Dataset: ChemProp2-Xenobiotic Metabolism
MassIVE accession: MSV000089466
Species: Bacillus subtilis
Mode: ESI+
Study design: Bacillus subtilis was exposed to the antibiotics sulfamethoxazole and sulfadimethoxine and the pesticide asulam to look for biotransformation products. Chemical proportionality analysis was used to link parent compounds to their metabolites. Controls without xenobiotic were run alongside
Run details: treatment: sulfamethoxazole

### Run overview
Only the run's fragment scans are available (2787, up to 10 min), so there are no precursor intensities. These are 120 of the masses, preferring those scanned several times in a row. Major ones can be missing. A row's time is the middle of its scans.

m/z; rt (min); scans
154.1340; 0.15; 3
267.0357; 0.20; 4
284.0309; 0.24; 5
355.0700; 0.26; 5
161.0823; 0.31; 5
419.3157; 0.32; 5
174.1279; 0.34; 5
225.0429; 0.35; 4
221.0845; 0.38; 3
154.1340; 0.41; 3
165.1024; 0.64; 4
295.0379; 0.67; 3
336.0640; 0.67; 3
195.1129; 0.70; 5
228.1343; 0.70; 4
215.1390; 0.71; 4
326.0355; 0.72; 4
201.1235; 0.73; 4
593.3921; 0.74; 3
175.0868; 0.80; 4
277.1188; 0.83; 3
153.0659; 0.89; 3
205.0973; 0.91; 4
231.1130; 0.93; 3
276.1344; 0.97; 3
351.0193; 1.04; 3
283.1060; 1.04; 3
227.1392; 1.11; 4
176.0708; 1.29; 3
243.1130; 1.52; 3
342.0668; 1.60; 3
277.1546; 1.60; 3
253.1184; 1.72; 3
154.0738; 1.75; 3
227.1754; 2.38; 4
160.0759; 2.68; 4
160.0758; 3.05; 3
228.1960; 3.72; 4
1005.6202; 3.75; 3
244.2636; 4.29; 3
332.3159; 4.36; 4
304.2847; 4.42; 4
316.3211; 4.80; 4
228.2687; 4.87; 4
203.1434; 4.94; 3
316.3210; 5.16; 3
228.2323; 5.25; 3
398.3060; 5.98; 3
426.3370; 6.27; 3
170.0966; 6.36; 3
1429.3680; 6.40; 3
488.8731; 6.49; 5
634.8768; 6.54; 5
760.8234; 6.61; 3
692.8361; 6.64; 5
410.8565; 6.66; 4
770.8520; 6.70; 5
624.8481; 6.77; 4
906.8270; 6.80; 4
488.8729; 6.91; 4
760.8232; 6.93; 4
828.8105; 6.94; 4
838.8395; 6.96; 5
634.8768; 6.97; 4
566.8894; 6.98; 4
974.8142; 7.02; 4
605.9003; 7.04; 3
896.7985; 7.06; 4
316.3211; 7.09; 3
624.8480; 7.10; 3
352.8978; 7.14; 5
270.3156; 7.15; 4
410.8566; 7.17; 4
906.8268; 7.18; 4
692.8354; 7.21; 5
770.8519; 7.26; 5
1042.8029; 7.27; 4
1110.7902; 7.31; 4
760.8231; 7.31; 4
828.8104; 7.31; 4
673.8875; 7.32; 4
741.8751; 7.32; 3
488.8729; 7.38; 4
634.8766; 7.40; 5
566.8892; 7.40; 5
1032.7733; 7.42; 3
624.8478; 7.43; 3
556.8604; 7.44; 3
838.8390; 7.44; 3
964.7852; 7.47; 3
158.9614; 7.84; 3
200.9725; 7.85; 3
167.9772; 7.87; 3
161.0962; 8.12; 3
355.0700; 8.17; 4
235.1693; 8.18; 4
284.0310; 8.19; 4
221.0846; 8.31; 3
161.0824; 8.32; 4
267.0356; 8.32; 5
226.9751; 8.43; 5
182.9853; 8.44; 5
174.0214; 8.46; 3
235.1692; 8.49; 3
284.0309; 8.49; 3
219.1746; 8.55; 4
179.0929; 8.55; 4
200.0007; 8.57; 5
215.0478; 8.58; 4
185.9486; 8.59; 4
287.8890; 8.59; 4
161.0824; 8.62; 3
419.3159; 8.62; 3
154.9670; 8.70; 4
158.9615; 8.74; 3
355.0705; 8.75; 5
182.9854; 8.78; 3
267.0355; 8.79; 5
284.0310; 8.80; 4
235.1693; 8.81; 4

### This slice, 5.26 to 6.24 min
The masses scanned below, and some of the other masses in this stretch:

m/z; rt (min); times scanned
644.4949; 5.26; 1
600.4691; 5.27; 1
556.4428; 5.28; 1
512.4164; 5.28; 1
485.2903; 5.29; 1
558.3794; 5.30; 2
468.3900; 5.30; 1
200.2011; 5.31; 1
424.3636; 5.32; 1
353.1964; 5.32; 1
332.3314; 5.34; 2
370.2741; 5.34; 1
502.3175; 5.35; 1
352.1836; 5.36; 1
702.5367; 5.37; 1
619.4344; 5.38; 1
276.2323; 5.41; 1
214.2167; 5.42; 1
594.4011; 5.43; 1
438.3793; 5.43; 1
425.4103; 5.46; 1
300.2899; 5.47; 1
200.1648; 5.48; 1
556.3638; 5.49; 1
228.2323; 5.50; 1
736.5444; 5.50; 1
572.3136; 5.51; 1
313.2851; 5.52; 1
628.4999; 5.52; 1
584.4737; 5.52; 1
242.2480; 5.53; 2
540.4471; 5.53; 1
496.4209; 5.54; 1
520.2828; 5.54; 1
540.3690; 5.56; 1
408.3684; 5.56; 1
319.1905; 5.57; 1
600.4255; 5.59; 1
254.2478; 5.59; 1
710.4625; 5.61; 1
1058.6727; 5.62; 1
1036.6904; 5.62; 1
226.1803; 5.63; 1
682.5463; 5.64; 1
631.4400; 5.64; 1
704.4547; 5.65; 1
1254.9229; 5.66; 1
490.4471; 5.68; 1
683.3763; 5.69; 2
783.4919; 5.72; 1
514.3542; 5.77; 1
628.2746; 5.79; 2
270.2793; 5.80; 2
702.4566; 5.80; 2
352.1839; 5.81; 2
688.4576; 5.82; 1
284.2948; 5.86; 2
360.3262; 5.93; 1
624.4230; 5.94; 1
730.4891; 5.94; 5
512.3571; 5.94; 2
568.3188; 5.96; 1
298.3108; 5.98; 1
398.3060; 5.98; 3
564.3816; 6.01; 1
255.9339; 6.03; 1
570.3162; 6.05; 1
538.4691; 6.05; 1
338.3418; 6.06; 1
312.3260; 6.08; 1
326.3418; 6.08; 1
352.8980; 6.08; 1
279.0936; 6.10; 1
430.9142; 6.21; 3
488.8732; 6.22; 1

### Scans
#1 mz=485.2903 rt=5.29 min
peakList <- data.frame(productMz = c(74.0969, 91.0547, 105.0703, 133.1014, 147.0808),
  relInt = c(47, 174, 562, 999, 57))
Composition C29H41O6+; not identified further. Confidence 1.00. Likely class: Benzene and substituted derivatives.
Annotated peaks: m/z 147.0808 C10H11O+; m/z 133.1014 C10H13+; m/z 105.0703 C8H9+; m/z 91.0547 C7H7+

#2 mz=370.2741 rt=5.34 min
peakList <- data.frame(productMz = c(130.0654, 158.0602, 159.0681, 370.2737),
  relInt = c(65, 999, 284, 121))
Formula C24H35NO2 ([M+H]+), rings plus double bonds: 8. No structure assigned.
Annotated peaks: m/z 370.2737 C24H36NO2+ precursor; m/z 159.0681 C10H9NO+•; m/z 158.0602 C10H8NO+; m/z 130.0654 C9H8N+

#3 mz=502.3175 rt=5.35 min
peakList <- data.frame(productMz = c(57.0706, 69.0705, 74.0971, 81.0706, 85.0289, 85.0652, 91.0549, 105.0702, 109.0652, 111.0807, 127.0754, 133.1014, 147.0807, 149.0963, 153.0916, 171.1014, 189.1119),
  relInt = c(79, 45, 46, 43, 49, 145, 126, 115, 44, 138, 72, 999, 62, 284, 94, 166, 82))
C29H40O6, [M+NH4]+: CCCc1ccc(C2OC(C(O)CO)C3OC(c4ccc(CCC)cc4)OC(CCC)C3O2)cc1 or an isomer (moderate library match). Class: Benzenoids > Benzene and substituted derivatives.
Annotated peaks: m/z 189.1119 C9H17O4+; m/z 171.1014 C9H15O3+; m/z 153.0916 C9H13O2+; m/z 149.0963 C10H13O+; m/z 147.0807 C10H11O+; m/z 133.1014 C10H13+; m/z 109.0652 C7H9O+; m/z 105.0702 C8H9+; m/z 91.0549 C7H7+; m/z 85.0652 C5H9O+

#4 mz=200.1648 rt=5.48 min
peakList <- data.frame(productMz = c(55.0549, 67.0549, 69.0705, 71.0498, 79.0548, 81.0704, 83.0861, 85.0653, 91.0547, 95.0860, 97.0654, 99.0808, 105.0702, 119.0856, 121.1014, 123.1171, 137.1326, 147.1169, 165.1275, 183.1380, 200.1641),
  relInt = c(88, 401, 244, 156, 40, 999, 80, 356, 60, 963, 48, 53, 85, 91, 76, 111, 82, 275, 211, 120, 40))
Composition C11H22NO2+; not identified further. Confidence 0.96.
Annotated peaks: m/z 200.1641 C11H22NO2+ precursor; m/z 183.1380 C11H19O2+ loss of NH3; m/z 165.1275 C11H17O+ loss of H2O + NH3; m/z 147.1169 C11H15+ loss of 2 H2O + NH3; m/z 137.1326 C10H17+ loss of CH5NO2; m/z 123.1171 C9H15+ loss of C2H7NO2; m/z 121.1014 C9H13+; m/z 119.0856 C9H11+; m/z 105.0702 C8H9+; m/z 99.0808 C6H11O+; m/z 97.0654 C6H9O+; m/z 95.0860 C7H11+; m/z 91.0547 C7H7+; m/z 85.0653 C5H9O+; m/z 83.0861 C6H11+; m/z 81.0704 C6H9+; m/z 79.0548 C6H7+; m/z 71.0498 C4H7O+; m/z 69.0705 C5H9+; m/z 67.0549 C5H7+; m/z 55.0549 C4H7+

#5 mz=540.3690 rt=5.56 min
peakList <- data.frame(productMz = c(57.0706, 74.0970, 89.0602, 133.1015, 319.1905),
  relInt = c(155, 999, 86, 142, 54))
Ion formula probably C33H50NO5+. The call may need more than this one scan. Confidence 0.55.
Annotated peaks: m/z 319.1905 C19H27O4+; m/z 133.1015 C10H13+; m/z 74.0970 C4H12N+; m/z 57.0706 C4H9+
Chance of each structure for C33H49NO5 [M+H]+: Phe-DCA, CC(CCC(=O)NC(Cc1ccccc1)C(=O)O)C1CCC2C3CCC4CC(O)CCC4(C)C3CC(O)C12C: 0.12; other: 0.88

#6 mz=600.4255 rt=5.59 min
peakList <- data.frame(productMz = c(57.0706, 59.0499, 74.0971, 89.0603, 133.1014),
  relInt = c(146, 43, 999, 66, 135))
Low-mass fragments fit 133.1014 C10H13+, 89.0603 C4H9O2+. No formula scored well. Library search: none.

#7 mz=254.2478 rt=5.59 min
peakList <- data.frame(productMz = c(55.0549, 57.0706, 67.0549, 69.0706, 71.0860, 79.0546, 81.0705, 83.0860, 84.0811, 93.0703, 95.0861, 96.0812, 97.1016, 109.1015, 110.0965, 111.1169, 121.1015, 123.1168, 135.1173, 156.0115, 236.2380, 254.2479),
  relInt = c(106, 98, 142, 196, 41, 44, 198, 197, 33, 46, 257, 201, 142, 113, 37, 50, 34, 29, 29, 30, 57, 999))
C16H32NO+; most likely C16H31NO as [M+H]+. No structure assigned. Confidence 0.75.
Annotated peaks: m/z 254.2479 C16H32NO+ precursor; m/z 236.2380 C16H30N+ loss of H2O; m/z 135.1173 C10H15+; m/z 123.1168 C9H15+; m/z 121.1015 C9H13+; m/z 111.1169 C8H15+; m/z 110.0965 C7H12N+; m/z 109.1015 C8H13+; m/z 97.1016 C7H13+; m/z 96.0812 C6H10N+; m/z 95.0861 C7H11+; m/z 93.0703 C7H9+; m/z 84.0811 C5H10N+; m/z 83.0860 C6H11+; m/z 81.0705 C6H9+; m/z 79.0546 C6H7+; m/z 71.0860 C5H11+; m/z 69.0706 C5H9+; m/z 67.0549 C5H7+; m/z 57.0706 C4H9+; m/z 55.0549 C4H7+

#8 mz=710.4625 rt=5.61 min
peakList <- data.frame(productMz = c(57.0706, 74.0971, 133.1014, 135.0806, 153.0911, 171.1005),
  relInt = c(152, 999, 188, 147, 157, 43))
Low-mass fragments fit 135.0806 C9H11O+, 133.1014 C10H13+. No formula scored well. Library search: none.

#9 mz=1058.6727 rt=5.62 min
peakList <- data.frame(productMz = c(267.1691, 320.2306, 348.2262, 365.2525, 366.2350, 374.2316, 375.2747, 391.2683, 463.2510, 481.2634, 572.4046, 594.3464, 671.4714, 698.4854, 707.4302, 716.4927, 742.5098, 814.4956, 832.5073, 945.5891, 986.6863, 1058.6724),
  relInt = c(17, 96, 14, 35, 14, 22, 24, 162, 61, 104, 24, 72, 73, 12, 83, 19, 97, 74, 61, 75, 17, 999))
C53H93N7NaO13+; most likely C53H93N7O13 as [M+Na]+. No structure assigned. Confidence 0.99. Likely class: Peptidomimetics.
Annotated peaks: m/z 1058.6724 C53H93N7NaO13+ precursor; m/z 945.5891 C47H82N6NaO12+; m/z 391.2683 C19H36N4NaO3+; m/z 366.2350 C14H32N5O6+; m/z 348.2262 C17H31N3NaO3+; m/z 267.1691 C12H24N2NaO3+

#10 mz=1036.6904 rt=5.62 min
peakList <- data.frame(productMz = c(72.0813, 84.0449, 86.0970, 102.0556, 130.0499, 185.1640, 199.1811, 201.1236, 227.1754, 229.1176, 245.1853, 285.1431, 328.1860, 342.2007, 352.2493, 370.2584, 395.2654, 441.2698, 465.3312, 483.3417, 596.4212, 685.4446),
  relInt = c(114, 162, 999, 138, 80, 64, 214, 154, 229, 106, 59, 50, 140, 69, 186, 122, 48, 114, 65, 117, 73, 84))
Appears at about the same time as scan 9, and together they fit one molecule, C53H93N7O13, as [M+Na]+ there and [M+H]+ here. The ion is then C53H94N7O13+.
Annotated peaks: m/z 685.4446 C39H61N2O8+; m/z 441.2698 C20H41O10+; m/z 370.2584 C18H34N4O4+•; m/z 328.1860 C13H24N6O4+•; m/z 229.1176 C8H15N5O3+•; m/z 227.1754 C12H23N2O2+; m/z 201.1236 C9H17N2O3+; m/z 199.1811 C11H23N2O+; m/z 130.0499 C5H8NO3+; m/z 102.0556 C4H8NO2+; m/z 86.0970 C5H12N+; m/z 84.0449 C4H6NO+; m/z 72.0813 C4H10N+

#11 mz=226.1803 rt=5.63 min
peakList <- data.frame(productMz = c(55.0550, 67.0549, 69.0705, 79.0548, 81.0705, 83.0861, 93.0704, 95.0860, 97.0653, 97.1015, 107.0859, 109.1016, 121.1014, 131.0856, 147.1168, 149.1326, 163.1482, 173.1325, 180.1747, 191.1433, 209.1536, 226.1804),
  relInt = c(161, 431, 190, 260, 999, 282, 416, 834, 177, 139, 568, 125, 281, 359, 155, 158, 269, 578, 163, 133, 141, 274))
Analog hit: Brassylic acid | O=C(O)CCCCCCCCCCCC(=O)O | [M+H-H2O]+ | delta -0.9840 | +HN -O. 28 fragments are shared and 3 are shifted. Ion formula C13H24NO2+. Suggests O replaced by NH (such as acid to amide). The formula is firmer than the structure.
Annotated peaks: m/z 226.1804 C13H24NO2+ precursor; m/z 209.1536 C13H21O2+ loss of NH3; m/z 191.1433 C13H19O+ loss of H2O + NH3; m/z 180.1747 C12H22N+ loss of CH2O2; m/z 173.1325 C13H17+ loss of 2 H2O + NH3; m/z 163.1482 C12H19+ loss of CH5NO2; m/z 149.1326 C11H17+ loss of C2H7NO2; m/z 147.1168 C11H15+; m/z 131.0856 C10H11+; m/z 121.1014 C9H13+; m/z 109.1016 C8H13+; m/z 107.0859 C8H11+; m/z 97.1015 C7H13+; m/z 97.0653 C6H9O+; m/z 95.0860 C7H11+; m/z 93.0704 C7H9+; m/z 83.0861 C6H11+; m/z 81.0705 C6H9+; m/z 79.0548 C6H7+

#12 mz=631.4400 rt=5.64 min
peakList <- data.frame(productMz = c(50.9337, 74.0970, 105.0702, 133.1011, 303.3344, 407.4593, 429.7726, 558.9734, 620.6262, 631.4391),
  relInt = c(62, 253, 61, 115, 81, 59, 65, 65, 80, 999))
Composition C32H64NaO10+; not identified further. This ion alone may not settle the call.

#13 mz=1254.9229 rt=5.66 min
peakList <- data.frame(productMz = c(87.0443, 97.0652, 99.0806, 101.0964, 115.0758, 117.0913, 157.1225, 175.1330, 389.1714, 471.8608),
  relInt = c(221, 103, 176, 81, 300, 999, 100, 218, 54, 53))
Likely CC(O)COC(C)COC(C)COC(C)COC(C)COC(C)COC(C)COC(C)COC(C)COC(C)COC(C)COC(C)COC(C)COC(C)COC(C)COC(C)COC(C)COC(C)COC(C)COC(C)COC(C)CO (C63H128O22, [M+NH4]+). Confidence 0.77.
Annotated peaks: m/z 175.1330 C9H19O3+; m/z 157.1225 C9H17O2+; m/z 117.0913 C6H13O2+; m/z 115.0758 C6H11O2+; m/z 101.0964 C6H13O+; m/z 99.0806 C6H11O+; m/z 97.0652 C6H9O+; m/z 87.0443 C4H7O2+
Chance of each structure for C63H128O22 [M+NH4]+: CC(O)COC(C)COC(C)COC(C)COC(C)COC(C)COC(C)COC(C)COC(C)COC(C)COC(C)COC(C)COC(C)COC(C)COC(C)COC(C)COC(C)COC(C)COC(C)COC(C)COC(C)CO: 0.77; other: 0.23

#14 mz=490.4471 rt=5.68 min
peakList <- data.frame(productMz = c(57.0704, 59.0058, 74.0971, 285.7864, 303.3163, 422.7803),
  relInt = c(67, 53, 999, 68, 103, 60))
Ion formula probably C28H60NO5+. This ion alone may not settle the call. Confidence 0.79.
Annotated peaks: m/z 74.0971 C4H12N+; m/z 57.0704 C4H9+

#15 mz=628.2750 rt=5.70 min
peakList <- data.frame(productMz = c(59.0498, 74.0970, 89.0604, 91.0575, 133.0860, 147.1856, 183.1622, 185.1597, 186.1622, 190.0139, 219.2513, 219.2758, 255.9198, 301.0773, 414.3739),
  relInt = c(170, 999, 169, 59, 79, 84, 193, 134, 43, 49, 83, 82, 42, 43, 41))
Low-mass fragments fit 133.0860 C6H13O3+, 74.0970 C4H12N+. Candidate ion formulas, none certain: C33H42NO11+ 0.09. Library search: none.

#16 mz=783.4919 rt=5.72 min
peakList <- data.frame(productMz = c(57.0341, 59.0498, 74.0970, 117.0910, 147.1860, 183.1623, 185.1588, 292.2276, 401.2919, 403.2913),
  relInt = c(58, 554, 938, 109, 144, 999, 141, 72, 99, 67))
Low-mass fragments fit 117.0910 C6H13O2+, 74.0970 C4H12N+. No formula scored well. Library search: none.

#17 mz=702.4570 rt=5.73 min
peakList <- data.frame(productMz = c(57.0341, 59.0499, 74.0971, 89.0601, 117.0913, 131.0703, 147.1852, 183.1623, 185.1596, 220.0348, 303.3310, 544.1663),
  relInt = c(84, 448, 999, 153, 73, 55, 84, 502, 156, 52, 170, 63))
Low-mass fragments fit 131.0703 C6H11O3+, 117.0913 C6H13O2+, 89.0601 C4H9O2+, 57.0341 C3H5O+. Commonly read as 89.0601 (polyethylene glycol unit), though other structures fit. No formula scored well. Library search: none.

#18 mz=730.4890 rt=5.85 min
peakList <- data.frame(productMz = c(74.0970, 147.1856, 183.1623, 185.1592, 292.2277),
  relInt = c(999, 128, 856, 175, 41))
Candidate ion formulas, none certain: C42H68NO9+ 0.50. The first would be C42H67NO9 as [M+H]+. Under C42H68NO9+: fragment formulas: 292.2277 C18H30NO2+, 74.0970 C4H12N+. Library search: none.

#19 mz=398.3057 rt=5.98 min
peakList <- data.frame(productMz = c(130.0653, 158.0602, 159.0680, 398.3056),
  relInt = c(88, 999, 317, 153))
Ion formula probably C26H40NO2+. Confidence 0.60.
Annotated peaks: m/z 398.3056 C26H40NO2+ precursor; m/z 159.0680 C10H9NO+•; m/z 158.0602 C10H8NO+; m/z 130.0653 C9H8N+
Chance of each structure for C26H39NO2 [M+H]+: CCCCCCCCCCCCCCCC(=O)OCc1ccc2cccnc2c1 (in silico): 0.05; quinolin-4-ylmethyl hexadecanoate, CCCCCCCCCCCCCCCC(=O)OCc1ccnc2ccccc12: 0.05; other: 0.90

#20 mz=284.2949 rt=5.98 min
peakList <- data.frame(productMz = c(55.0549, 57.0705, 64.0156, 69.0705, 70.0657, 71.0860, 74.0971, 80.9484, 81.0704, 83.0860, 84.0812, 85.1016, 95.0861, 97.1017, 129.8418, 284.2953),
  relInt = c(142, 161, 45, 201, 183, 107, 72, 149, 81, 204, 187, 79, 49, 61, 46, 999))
C18H38NO+; most likely C18H37NO as [M+H]+. No structure assigned. Confidence 0.88.
Annotated peaks: m/z 284.2953 C18H38NO+ precursor; m/z 97.1017 C7H13+; m/z 95.0861 C7H11+; m/z 85.1016 C6H13+; m/z 84.0812 C5H10N+; m/z 83.0860 C6H11+; m/z 81.0704 C6H9+; m/z 74.0971 C4H12N+; m/z 71.0860 C5H11+; m/z 70.0657 C4H8N+; m/z 69.0705 C5H9+; m/z 57.0705 C4H9+; m/z 55.0549 C4H7+
Chance of each structure for C18H37NO [M+H]+: N-octadecylidenehydroxylamine, CCCCCCCCCCCCCCCCCC=NO: 0.18; other: 0.82

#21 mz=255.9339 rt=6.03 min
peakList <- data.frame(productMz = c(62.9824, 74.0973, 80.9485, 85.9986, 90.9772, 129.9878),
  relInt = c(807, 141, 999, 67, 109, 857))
Likely inorganic or metal-containing ion. Confidence 0.80.

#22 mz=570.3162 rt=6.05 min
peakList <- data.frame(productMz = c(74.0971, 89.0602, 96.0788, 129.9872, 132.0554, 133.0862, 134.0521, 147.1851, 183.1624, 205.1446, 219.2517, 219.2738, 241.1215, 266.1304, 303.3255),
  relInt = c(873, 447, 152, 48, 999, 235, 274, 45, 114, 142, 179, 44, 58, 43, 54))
Low-mass fragments fit 133.0862 C6H13O3+, 89.0602 C4H9O2+. Commonly read as 133.0862 (polyethylene glycol unit), 89.0602 (polyethylene glycol unit), though other structures fit. No formula scored well. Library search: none.

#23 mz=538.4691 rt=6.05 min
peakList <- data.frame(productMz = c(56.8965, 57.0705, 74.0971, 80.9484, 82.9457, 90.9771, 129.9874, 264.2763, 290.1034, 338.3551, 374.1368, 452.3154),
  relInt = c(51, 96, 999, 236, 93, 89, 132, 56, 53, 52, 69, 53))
Ion formula probably C29H64NO7+. This scan alone may not settle the call. Confidence 0.50.
Annotated peaks: m/z 57.0705 C4H9+

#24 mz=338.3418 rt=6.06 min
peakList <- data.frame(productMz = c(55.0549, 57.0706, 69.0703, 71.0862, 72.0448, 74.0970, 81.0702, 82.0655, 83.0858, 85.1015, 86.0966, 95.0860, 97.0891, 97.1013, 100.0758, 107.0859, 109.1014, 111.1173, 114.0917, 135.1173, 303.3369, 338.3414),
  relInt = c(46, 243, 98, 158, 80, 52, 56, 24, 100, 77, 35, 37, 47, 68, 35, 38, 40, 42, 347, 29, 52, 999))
Composition C22H44NO+; not identified further. Confidence 1.00. Likely class: Carboximidic acids and derivatives.
Annotated peaks: m/z 338.3414 C22H44NO+ precursor; m/z 135.1173 C10H15+; m/z 114.0917 C6H12NO+; m/z 111.1173 C8H15+; m/z 109.1014 C8H13+; m/z 107.0859 C8H11+; m/z 100.0758 C5H10NO+; m/z 97.1013 C7H13+; m/z 95.0860 C7H11+; m/z 86.0966 C5H12N+; m/z 85.1015 C6H13+; m/z 83.0858 C6H11+; m/z 82.0655 C5H8N+; m/z 81.0702 C6H9+; m/z 74.0970 C4H12N+; m/z 72.0448 C3H6NO+; m/z 71.0862 C5H11+; m/z 69.0703 C5H9+; m/z 57.0706 C4H9+; m/z 55.0549 C4H7+

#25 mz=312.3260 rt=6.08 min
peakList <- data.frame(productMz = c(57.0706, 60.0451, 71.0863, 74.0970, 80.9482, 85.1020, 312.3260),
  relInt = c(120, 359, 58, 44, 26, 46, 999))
Tentatively N-octadecylacetamide, CCCCCCCCCCCCCCCCCCNC(C)=O or a related isomer (C20H41NO, [M+H]+). Confidence 0.68.
Annotated peaks: m/z 312.3260 C20H42NO+ precursor; m/z 85.1020 C6H13+; m/z 74.0970 C4H12N+; m/z 71.0863 C5H11+; m/z 60.0451 C2H6NO+; m/z 57.0706 C4H9+

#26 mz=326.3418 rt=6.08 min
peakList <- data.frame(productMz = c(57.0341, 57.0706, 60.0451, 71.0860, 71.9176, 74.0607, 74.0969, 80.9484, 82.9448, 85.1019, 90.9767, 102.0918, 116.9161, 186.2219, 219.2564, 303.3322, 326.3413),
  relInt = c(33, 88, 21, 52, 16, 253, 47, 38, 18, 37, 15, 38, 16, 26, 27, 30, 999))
C21H44NO+; most likely C21H43NO as [M+H]+. No structure assigned. Confidence 0.71.
Annotated peaks: m/z 326.3413 C21H44NO+ precursor; m/z 186.2219 C12H28N+; m/z 102.0918 C5H12NO+; m/z 85.1019 C6H13+; m/z 74.0969 C4H12N+; m/z 74.0607 C3H8NO+; m/z 71.0860 C5H11+; m/z 60.0451 C2H6NO+; m/z 57.0706 C4H9+; m/z 57.0341 C3H5O+
Chance of each structure for C21H43NO [M+H]+: N-octadecylpropanamide, CCCCCCCCCCCCCCCCCCNC(=O)CC: 0.16; N-nonadecylacetamide, CCCCCCCCCCCCCCCCCCCNC(C)=O: 0.05; other: 0.79

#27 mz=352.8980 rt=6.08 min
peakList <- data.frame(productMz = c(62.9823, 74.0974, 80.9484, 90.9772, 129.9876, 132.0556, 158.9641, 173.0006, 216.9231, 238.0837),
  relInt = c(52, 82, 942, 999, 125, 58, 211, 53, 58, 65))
Likely inorganic or metal-containing ion. Confidence 0.80.

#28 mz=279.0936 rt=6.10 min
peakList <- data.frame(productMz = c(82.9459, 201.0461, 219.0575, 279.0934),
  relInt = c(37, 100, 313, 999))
Ion formula probably C18H16OP+.

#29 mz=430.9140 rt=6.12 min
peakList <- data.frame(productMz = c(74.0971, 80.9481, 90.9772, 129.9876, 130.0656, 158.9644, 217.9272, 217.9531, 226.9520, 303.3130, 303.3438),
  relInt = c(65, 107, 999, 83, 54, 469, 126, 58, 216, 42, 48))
Likely salt cluster ion. Confidence 0.84.

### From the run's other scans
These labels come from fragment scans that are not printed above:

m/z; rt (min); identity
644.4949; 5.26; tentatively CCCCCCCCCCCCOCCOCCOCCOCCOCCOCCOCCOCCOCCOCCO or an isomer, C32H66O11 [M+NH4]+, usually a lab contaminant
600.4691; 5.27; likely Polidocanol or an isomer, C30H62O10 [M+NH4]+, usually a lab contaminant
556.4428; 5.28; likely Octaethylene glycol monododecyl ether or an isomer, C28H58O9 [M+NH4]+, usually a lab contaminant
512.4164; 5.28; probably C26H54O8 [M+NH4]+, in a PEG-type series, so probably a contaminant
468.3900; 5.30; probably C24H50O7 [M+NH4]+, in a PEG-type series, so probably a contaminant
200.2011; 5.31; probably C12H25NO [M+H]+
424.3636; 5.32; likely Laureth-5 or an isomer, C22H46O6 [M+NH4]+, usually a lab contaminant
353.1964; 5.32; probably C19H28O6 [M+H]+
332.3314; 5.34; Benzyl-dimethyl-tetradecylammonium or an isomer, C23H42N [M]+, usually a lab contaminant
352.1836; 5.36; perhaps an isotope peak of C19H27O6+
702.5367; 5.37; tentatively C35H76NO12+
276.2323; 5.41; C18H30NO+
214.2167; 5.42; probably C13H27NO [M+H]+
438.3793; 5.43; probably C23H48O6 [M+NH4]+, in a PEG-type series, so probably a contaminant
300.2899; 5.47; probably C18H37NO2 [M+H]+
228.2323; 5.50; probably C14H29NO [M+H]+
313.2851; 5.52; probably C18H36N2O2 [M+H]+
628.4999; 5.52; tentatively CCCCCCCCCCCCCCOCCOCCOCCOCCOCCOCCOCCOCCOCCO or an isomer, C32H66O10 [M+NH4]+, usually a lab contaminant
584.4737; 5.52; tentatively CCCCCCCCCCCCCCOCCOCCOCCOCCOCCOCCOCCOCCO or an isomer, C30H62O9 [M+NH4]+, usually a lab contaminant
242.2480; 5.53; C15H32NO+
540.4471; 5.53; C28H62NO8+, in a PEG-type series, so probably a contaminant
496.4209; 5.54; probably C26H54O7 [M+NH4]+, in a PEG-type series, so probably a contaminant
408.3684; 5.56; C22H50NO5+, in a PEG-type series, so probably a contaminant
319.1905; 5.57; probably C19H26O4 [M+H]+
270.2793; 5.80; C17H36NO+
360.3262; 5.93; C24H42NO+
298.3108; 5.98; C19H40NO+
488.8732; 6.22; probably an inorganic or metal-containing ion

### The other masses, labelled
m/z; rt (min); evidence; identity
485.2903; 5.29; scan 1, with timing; probably [M+H]+ of the molecule that gives 502.3175 (C29H40O6)
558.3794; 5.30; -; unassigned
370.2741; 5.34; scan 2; probably C24H35NO2 [M+H]+
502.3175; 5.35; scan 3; tentatively CCCc1ccc(C2OC(C(O)CO)C3OC(c4ccc(CCC)cc4)OC(CCC)C3O2)cc1 or an isomer, C29H40O6 [M+NH4]+
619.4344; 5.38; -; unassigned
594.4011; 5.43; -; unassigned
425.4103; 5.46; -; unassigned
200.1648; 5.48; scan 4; C11H22NO2+
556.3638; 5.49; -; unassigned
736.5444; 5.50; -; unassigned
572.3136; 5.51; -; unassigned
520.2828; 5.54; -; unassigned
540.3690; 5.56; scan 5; tentatively C33H50NO5+
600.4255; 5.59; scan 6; unassigned
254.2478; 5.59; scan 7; probably C16H31NO [M+H]+
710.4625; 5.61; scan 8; unassigned
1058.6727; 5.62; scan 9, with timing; probably [M+Na]+ of the molecule that gives 1036.6904 (C53H93N7O13)
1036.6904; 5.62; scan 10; probably C53H93N7O13 [M+H]+
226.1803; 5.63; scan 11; C13H24NO2+
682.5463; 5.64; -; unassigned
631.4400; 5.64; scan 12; probably C32H64NaO10+
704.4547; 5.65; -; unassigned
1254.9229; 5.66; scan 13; likely CC(O)COC(C)COC(C)COC(C)COC(C)COC(C)COC(C)COC(C)COC(C)COC(C)COC(C)COC(C)COC(C)COC(C)COC(C)COC(C)COC(C)COC(C)COC(C)COC(C)COC(C)CO, C63H128O22 [M+NH4]+, usually a lab contaminant
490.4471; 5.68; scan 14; tentatively C28H60NO5+
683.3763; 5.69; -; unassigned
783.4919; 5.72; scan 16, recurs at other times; unassigned (perhaps background, or a peak's tail)
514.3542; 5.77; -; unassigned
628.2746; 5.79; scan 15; unassigned
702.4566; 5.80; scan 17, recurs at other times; unassigned (perhaps background, or a peak's tail)
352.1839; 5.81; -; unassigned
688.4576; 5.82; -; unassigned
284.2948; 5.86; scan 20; probably C18H37NO [M+H]+
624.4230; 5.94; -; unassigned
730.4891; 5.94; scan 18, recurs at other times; unassigned (perhaps background, or a peak's tail)
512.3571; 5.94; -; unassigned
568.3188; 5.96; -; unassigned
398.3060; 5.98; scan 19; tentatively C26H40NO2+
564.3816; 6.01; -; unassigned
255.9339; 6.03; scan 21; probably an inorganic or metal-containing ion
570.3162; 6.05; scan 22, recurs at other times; unassigned (perhaps background, or a peak's tail)
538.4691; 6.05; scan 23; tentatively C29H64NO7+
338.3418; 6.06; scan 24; C22H44NO+
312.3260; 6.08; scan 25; tentatively N-octadecylacetamide or an isomer, C20H41NO [M+H]+
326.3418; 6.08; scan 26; probably C21H43NO [M+H]+
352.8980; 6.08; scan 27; probably an inorganic or metal-containing ion
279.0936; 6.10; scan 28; tentatively C18H16OP+
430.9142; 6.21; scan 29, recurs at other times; probably a salt cluster ion (perhaps background, or a peak's tail)

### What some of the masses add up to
- At 5.35 min, 2 masses probably come from one molecule, tentatively CCCc1ccc(C2OC(C(O)CO)C3OC(c4ccc(CCC)cc4)OC(CCC)C3O2)cc1 or an isomer (C29H40O6): 502.3175 [M+NH4]+ and 485.2903 [M+H]+.
- At 5.62 min, 2 masses probably come from one molecule, C53H93N7O13: 1036.6904 [M+H]+ and 1058.6727 [M+Na]+.